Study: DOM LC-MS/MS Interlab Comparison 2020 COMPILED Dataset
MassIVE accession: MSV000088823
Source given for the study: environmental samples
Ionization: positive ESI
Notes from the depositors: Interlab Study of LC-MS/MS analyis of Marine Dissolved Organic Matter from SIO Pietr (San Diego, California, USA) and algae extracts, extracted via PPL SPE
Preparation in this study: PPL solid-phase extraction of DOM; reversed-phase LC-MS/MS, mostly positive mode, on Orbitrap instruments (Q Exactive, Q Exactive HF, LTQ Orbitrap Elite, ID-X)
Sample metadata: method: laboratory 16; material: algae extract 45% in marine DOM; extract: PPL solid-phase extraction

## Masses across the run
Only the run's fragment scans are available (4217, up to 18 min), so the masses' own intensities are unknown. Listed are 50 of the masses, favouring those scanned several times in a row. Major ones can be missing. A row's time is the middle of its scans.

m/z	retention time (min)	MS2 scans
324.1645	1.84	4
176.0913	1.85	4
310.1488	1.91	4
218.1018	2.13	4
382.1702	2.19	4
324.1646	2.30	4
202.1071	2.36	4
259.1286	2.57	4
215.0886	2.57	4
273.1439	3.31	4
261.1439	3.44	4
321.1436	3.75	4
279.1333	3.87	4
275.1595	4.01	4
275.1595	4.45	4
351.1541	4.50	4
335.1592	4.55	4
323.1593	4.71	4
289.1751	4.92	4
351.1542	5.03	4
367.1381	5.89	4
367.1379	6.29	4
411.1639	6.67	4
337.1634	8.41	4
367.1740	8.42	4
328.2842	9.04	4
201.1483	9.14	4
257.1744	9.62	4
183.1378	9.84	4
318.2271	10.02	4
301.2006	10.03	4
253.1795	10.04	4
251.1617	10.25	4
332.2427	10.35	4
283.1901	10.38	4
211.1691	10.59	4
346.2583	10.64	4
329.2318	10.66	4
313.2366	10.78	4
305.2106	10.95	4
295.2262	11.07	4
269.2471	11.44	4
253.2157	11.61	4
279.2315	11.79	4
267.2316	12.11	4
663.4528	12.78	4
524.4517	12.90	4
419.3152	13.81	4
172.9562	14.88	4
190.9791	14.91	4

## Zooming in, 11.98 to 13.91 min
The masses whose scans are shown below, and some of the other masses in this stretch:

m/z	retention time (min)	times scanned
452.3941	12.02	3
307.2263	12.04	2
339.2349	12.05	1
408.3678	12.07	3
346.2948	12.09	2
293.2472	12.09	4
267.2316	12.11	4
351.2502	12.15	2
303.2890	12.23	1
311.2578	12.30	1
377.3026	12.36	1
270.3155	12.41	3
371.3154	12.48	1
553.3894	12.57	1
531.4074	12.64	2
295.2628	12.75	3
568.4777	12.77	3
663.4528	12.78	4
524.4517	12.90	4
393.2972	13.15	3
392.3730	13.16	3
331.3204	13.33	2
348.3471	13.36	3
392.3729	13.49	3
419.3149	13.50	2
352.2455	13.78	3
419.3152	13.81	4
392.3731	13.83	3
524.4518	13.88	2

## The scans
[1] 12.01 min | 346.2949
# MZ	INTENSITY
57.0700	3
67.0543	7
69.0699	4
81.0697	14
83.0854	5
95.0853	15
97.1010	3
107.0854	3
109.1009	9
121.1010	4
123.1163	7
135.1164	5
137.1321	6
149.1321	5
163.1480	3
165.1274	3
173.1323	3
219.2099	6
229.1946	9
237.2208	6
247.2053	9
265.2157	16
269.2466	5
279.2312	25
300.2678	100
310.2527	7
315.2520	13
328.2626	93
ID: Best ion formula, uncertain: C19H40NO4+. This scan alone may not settle the call.

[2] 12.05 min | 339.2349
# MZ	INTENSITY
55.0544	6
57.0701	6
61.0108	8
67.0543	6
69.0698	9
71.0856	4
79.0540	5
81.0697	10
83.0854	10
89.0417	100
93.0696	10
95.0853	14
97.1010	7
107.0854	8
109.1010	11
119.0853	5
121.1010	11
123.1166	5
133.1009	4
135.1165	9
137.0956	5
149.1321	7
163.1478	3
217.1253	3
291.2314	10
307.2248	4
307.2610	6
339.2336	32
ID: Formula candidates: C20H35O2S+, score 0.88. If C20H35O2S+: peaks explained: 291.2314 C19H31O2+, 149.1321 C11H17+, 137.0956 C9H13O+, 135.1165 C10H15+, 133.1009 C10H13+, 123.1166 C9H15+, 121.1010 C9H13+, 119.0853 C9H11+, 109.1010 C8H13+, 107.0854 C8H11+, 97.1010 C7H13+, 95.0853 C7H11+, 93.0696 C7H9+, 89.0417 C4H9S+, 83.0854 C6H11+, 81.0697 C6H9+, 79.0540 C6H7+, 71.0856 C5H11+, 69.0698 C5H9+, 67.0543 C5H7+, 61.0108 C2H5S+, 57.0701 C4H9+, 55.0544 C4H7+. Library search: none.

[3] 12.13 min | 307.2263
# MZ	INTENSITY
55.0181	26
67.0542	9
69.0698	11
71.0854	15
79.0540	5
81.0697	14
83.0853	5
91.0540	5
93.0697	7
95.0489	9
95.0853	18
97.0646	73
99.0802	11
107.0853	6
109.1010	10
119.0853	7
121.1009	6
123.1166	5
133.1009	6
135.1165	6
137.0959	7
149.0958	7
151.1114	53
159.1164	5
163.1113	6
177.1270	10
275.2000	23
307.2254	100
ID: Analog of FA 18:3;O; mass difference +12.0000, +C. So [M+H]+ of C19H30O3. Treat the relationship as a lead only.
Peak formulas, by exact mass:
67.0542 = C5H7+
69.0698 = C5H9+
71.0854 = C5H11+
79.0540 = C6H7+
81.0697 = C6H9+
83.0853 = C6H11+
91.0540 = C7H7+
93.0697 = C7H9+
95.0489 = C6H7O+
95.0853 = C7H11+
97.0646 = C6H9O+
99.0802 = C6H11O+
107.0853 = C8H11+
109.1010 = C8H13+
119.0853 = C9H11+
121.1009 = C9H13+
123.1166 = C9H15+
133.1009 = C10H13+
135.1165 = C10H15+
137.0959 = C9H13O+
149.0958 = C10H13O+
151.1114 = C10H15O+
159.1164 = C12H15+
163.1113 = C11H15O+
177.1270 = C12H17O+
307.2254 = C19H31O3+ (precursor)

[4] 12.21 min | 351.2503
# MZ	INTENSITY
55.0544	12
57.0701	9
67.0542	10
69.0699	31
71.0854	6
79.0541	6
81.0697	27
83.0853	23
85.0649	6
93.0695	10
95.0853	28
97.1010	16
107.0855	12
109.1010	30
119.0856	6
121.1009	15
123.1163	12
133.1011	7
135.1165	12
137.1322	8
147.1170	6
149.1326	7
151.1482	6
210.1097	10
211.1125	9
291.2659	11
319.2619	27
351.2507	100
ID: A weak lead: MG 16:1, C19H36O4, [M+Na]+. Confidence 0.51.
Peak formulas, by exact mass:
55.0544 = C4H7+
57.0701 = C4H9+
67.0542 = C5H7+
69.0699 = C5H9+
71.0854 = C5H11+
79.0541 = C6H7+
81.0697 = C6H9+
83.0853 = C6H11+
85.0649 = C5H9O+
93.0695 = C7H9+
95.0853 = C7H11+
97.1010 = C7H13+
107.0855 = C8H11+
109.1010 = C8H13+
119.0856 = C9H11+
121.1009 = C9H13+
123.1163 = C9H15+
133.1011 = C10H13+
135.1165 = C10H15+
137.1322 = C10H17+
147.1170 = C11H15+
149.1326 = C11H17+
151.1482 = C11H19+
351.2507 = C19H36NaO4+ (precursor)

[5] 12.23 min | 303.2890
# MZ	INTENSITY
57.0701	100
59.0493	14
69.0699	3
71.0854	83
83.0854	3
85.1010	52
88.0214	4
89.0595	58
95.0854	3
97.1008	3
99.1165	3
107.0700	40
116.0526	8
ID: [M+H]+ of C18H38O3; a weak lead is 2-(2-tetradecoxyethoxy)ethanol, CCCCCCCCCCCCCCOCCOCCO or something close to it. Confidence 0.56. Likely class: Organooxygen compounds.
Peak formulas, by exact mass:
57.0701 = C4H9+
59.0493 = C3H7O+
71.0854 = C5H11+
85.1010 = C6H13+
107.0700 = C4H11O3+

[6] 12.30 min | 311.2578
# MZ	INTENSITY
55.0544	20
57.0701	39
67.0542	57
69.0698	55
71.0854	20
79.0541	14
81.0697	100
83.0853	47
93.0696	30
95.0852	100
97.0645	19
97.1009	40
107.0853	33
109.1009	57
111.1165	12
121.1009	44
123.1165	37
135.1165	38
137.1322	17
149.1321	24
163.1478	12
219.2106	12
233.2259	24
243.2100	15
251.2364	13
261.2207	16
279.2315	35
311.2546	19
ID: Likely the lipid FA 18:2;O methyl ester (C19H34O3, [M+H]+). Confidence 0.75.
Peak formulas, by exact mass:
55.0544 = C4H7+
57.0701 = C4H9+
67.0542 = C5H7+
69.0698 = C5H9+
71.0854 = C5H11+
79.0541 = C6H7+
81.0697 = C6H9+
83.0853 = C6H11+
93.0696 = C7H9+
95.0852 = C7H11+
97.0645 = C6H9O+
97.1009 = C7H13+
107.0853 = C8H11+
109.1009 = C8H13+
111.1165 = C8H15+
121.1009 = C9H13+
123.1165 = C9H15+
135.1165 = C10H15+
137.1322 = C10H17+
149.1321 = C11H17+
163.1478 = C12H19+
219.2106 = C16H27+ (C3H8O3 lost)
233.2259 = C17H29+ (C2H6O3 lost)
243.2100 = C18H27+
251.2364 = C17H31O+ (C2H4O2 lost)
261.2207 = C18H29O+
279.2315 = C18H31O2+ (CH4O lost)
311.2546 = C19H35O3+ (precursor)

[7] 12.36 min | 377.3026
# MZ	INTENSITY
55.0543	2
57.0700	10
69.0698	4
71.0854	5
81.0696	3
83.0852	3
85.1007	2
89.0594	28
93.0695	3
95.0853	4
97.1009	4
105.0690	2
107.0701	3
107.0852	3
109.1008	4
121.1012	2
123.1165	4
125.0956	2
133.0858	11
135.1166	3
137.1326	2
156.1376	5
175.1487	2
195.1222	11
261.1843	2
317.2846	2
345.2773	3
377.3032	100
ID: C22H42NaO3+; most likely C22H42O3 as [M+Na]+. No structure assigned. Another ion of the same compound would help confirm this. Confidence 0.73.
Peak formulas, by exact mass:
55.0543 = C4H7+
57.0700 = C4H9+
69.0698 = C5H9+
71.0854 = C5H11+
81.0696 = C6H9+
83.0852 = C6H11+
85.1007 = C6H13+
93.0695 = C7H9+
95.0853 = C7H11+
97.1009 = C7H13+
105.0690 = C8H9+
107.0701 = C4H11O3+
107.0852 = C8H11+
109.1008 = C8H13+
121.1012 = C9H13+
123.1165 = C9H15+
125.0956 = C8H13O+
135.1166 = C10H15+
137.1326 = C10H17+
175.1487 = C13H19+
377.3032 = C22H42NaO3+ (precursor)

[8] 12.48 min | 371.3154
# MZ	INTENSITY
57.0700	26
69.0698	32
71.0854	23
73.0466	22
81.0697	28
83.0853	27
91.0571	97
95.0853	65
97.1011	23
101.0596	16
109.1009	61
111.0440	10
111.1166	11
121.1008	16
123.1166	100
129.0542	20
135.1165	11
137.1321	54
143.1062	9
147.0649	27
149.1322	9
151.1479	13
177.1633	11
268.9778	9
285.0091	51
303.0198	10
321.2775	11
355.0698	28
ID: C22H43O4+; most likely C22H42O4 as [M+H]+. No structure assigned. Confidence 0.83. Likely class: Fatty Acyls.
Peak formulas, by exact mass:
57.0700 = C4H9+
69.0698 = C5H9+
71.0854 = C5H11+
81.0697 = C6H9+
83.0853 = C6H11+
95.0853 = C7H11+
97.1011 = C7H13+
101.0596 = C5H9O2+
109.1009 = C8H13+
111.0440 = C6H7O2+
111.1166 = C8H15+
121.1008 = C9H13+
123.1166 = C9H15+
129.0542 = C6H9O3+
135.1165 = C10H15+
137.1321 = C10H17+
143.1062 = C8H15O2+
147.0649 = C6H11O4+
149.1322 = C11H17+
151.1479 = C11H19+
177.1633 = C13H21+
321.2775 = C21H37O2+

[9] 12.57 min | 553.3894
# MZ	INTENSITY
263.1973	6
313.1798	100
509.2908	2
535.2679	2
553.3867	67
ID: [M+Na]+ of C30H58O5S; probably CCCCCCCCCCCCOC(=O)CCSCCC(=O)OCCCCCCC(O)CCCCC or a near isomer. Another ion of the same compound would help confirm this. Confidence 0.81.
Peak formulas, by exact mass:
263.1973 = C15H28NaO2+
313.1798 = C15H30NaO3S+
553.3867 = C30H58NaO5S+ (precursor)

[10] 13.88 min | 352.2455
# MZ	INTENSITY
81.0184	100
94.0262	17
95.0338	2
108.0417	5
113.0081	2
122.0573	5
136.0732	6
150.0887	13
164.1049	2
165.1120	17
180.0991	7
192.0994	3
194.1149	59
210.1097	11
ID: C18H35NNaO4+; most likely C18H35NO4 as [M+Na]+. No structure assigned. Confidence 0.78.
Structure candidates for C18H35NO4 [M+Na]+, most likely first:
CCCCCCCCC1OOC(CCCCCCCC(N)=O)O1 (in silico) (19%)
other (81%)
Peak formulas, by exact mass:
94.0262 = C3H5NNaO+
108.0417 = C4H7NNaO+
122.0573 = C5H9NNaO+
136.0732 = C6H11NNaO+
150.0887 = C7H13NNaO+
165.1120 = C7H17O4+
180.0991 = C8H15NNaO2+
194.1149 = C9H17NNaO2+
210.1097 = C9H17NNaO3+

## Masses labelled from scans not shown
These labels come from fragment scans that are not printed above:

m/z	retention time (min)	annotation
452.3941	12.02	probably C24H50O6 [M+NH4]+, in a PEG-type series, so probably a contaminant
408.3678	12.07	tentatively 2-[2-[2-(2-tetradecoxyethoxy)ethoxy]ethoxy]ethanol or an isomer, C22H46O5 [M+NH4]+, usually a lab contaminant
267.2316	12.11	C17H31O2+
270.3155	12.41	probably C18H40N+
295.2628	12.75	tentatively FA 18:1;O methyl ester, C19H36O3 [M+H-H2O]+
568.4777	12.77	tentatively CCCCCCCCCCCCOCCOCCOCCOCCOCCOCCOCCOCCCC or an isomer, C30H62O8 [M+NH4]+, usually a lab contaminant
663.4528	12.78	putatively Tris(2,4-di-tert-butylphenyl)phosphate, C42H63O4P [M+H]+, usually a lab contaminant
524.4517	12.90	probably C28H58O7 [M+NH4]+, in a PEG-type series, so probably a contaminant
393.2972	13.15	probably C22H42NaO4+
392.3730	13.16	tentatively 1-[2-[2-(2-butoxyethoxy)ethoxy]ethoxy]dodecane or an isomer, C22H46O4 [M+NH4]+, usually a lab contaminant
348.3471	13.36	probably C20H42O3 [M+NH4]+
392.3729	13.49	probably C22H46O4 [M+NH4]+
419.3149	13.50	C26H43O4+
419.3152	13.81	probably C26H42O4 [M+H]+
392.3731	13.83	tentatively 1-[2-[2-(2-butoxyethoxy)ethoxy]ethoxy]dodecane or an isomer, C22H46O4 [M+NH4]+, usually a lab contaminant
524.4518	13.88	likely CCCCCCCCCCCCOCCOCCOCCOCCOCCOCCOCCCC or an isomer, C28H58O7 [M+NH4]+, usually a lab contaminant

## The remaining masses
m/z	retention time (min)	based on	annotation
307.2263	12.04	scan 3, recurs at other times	probably C19H30O3 [M+H]+ (perhaps background, or a peak's tail)
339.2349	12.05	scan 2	unknown
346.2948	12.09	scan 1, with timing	probably [M+NH4]+ of the molecule that gives 351.2502 (tentatively MG 16:1)
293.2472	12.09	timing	probably [M+H-2H2O]+ of the molecule that gives 351.2502 (tentatively MG 16:1)
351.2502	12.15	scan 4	tentatively MG 16:1, C19H36O4 [M+Na]+
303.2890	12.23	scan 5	tentatively 2-(2-tetradecoxyethoxy)ethanol or an isomer, C18H38O3 [M+H]+, usually a lab contaminant
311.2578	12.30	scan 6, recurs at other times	likely FA 18:2;O methyl ester, C19H34O3 [M+H]+ (perhaps background, or a peak's tail)
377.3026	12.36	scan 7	probably C22H42O3 [M+Na]+
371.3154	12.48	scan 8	probably C22H42O4 [M+H]+
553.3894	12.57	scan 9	likely CCCCCCCCCCCCOC(=O)CCSCCC(=O)OCCCCCCC(O)CCCCC or an isomer, C30H58O5S [M+Na]+, usually a lab contaminant
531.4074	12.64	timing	probably [M+H]+ of the molecule that gives 553.3894 (likely CCCCCCCCCCCCOC(=O)CCSCCC(=O)OCCCCCCC(O)CCCCC or an isomer), usually a lab contaminant
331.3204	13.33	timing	probably [M+H]+ of the molecule that gives 348.3471 (C20H42O3)
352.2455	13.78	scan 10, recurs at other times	probably C18H35NO4 [M+Na]+ (perhaps background, or a peak's tail)

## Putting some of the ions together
- At 12.15 min, 3 masses probably come from one molecule, tentatively MG 16:1 (C19H36O4): 351.2502 [M+Na]+, 346.2948 [M+NH4]+ and 293.2472 [M+H-2H2O]+.
- At 12.57 min, 2 masses probably come from one molecule, likely CCCCCCCCCCCCOC(=O)CCSCCC(=O)OCCCCCCC(O)CCCCC or an isomer (C30H58O5S), usually a lab contaminant: 553.3894 [M+Na]+ and 531.4074 [M+H]+.
- At 13.36 min, 2 masses probably come from one molecule, C20H42O3: 348.3471 [M+NH4]+ and 331.3204 [M+H]+.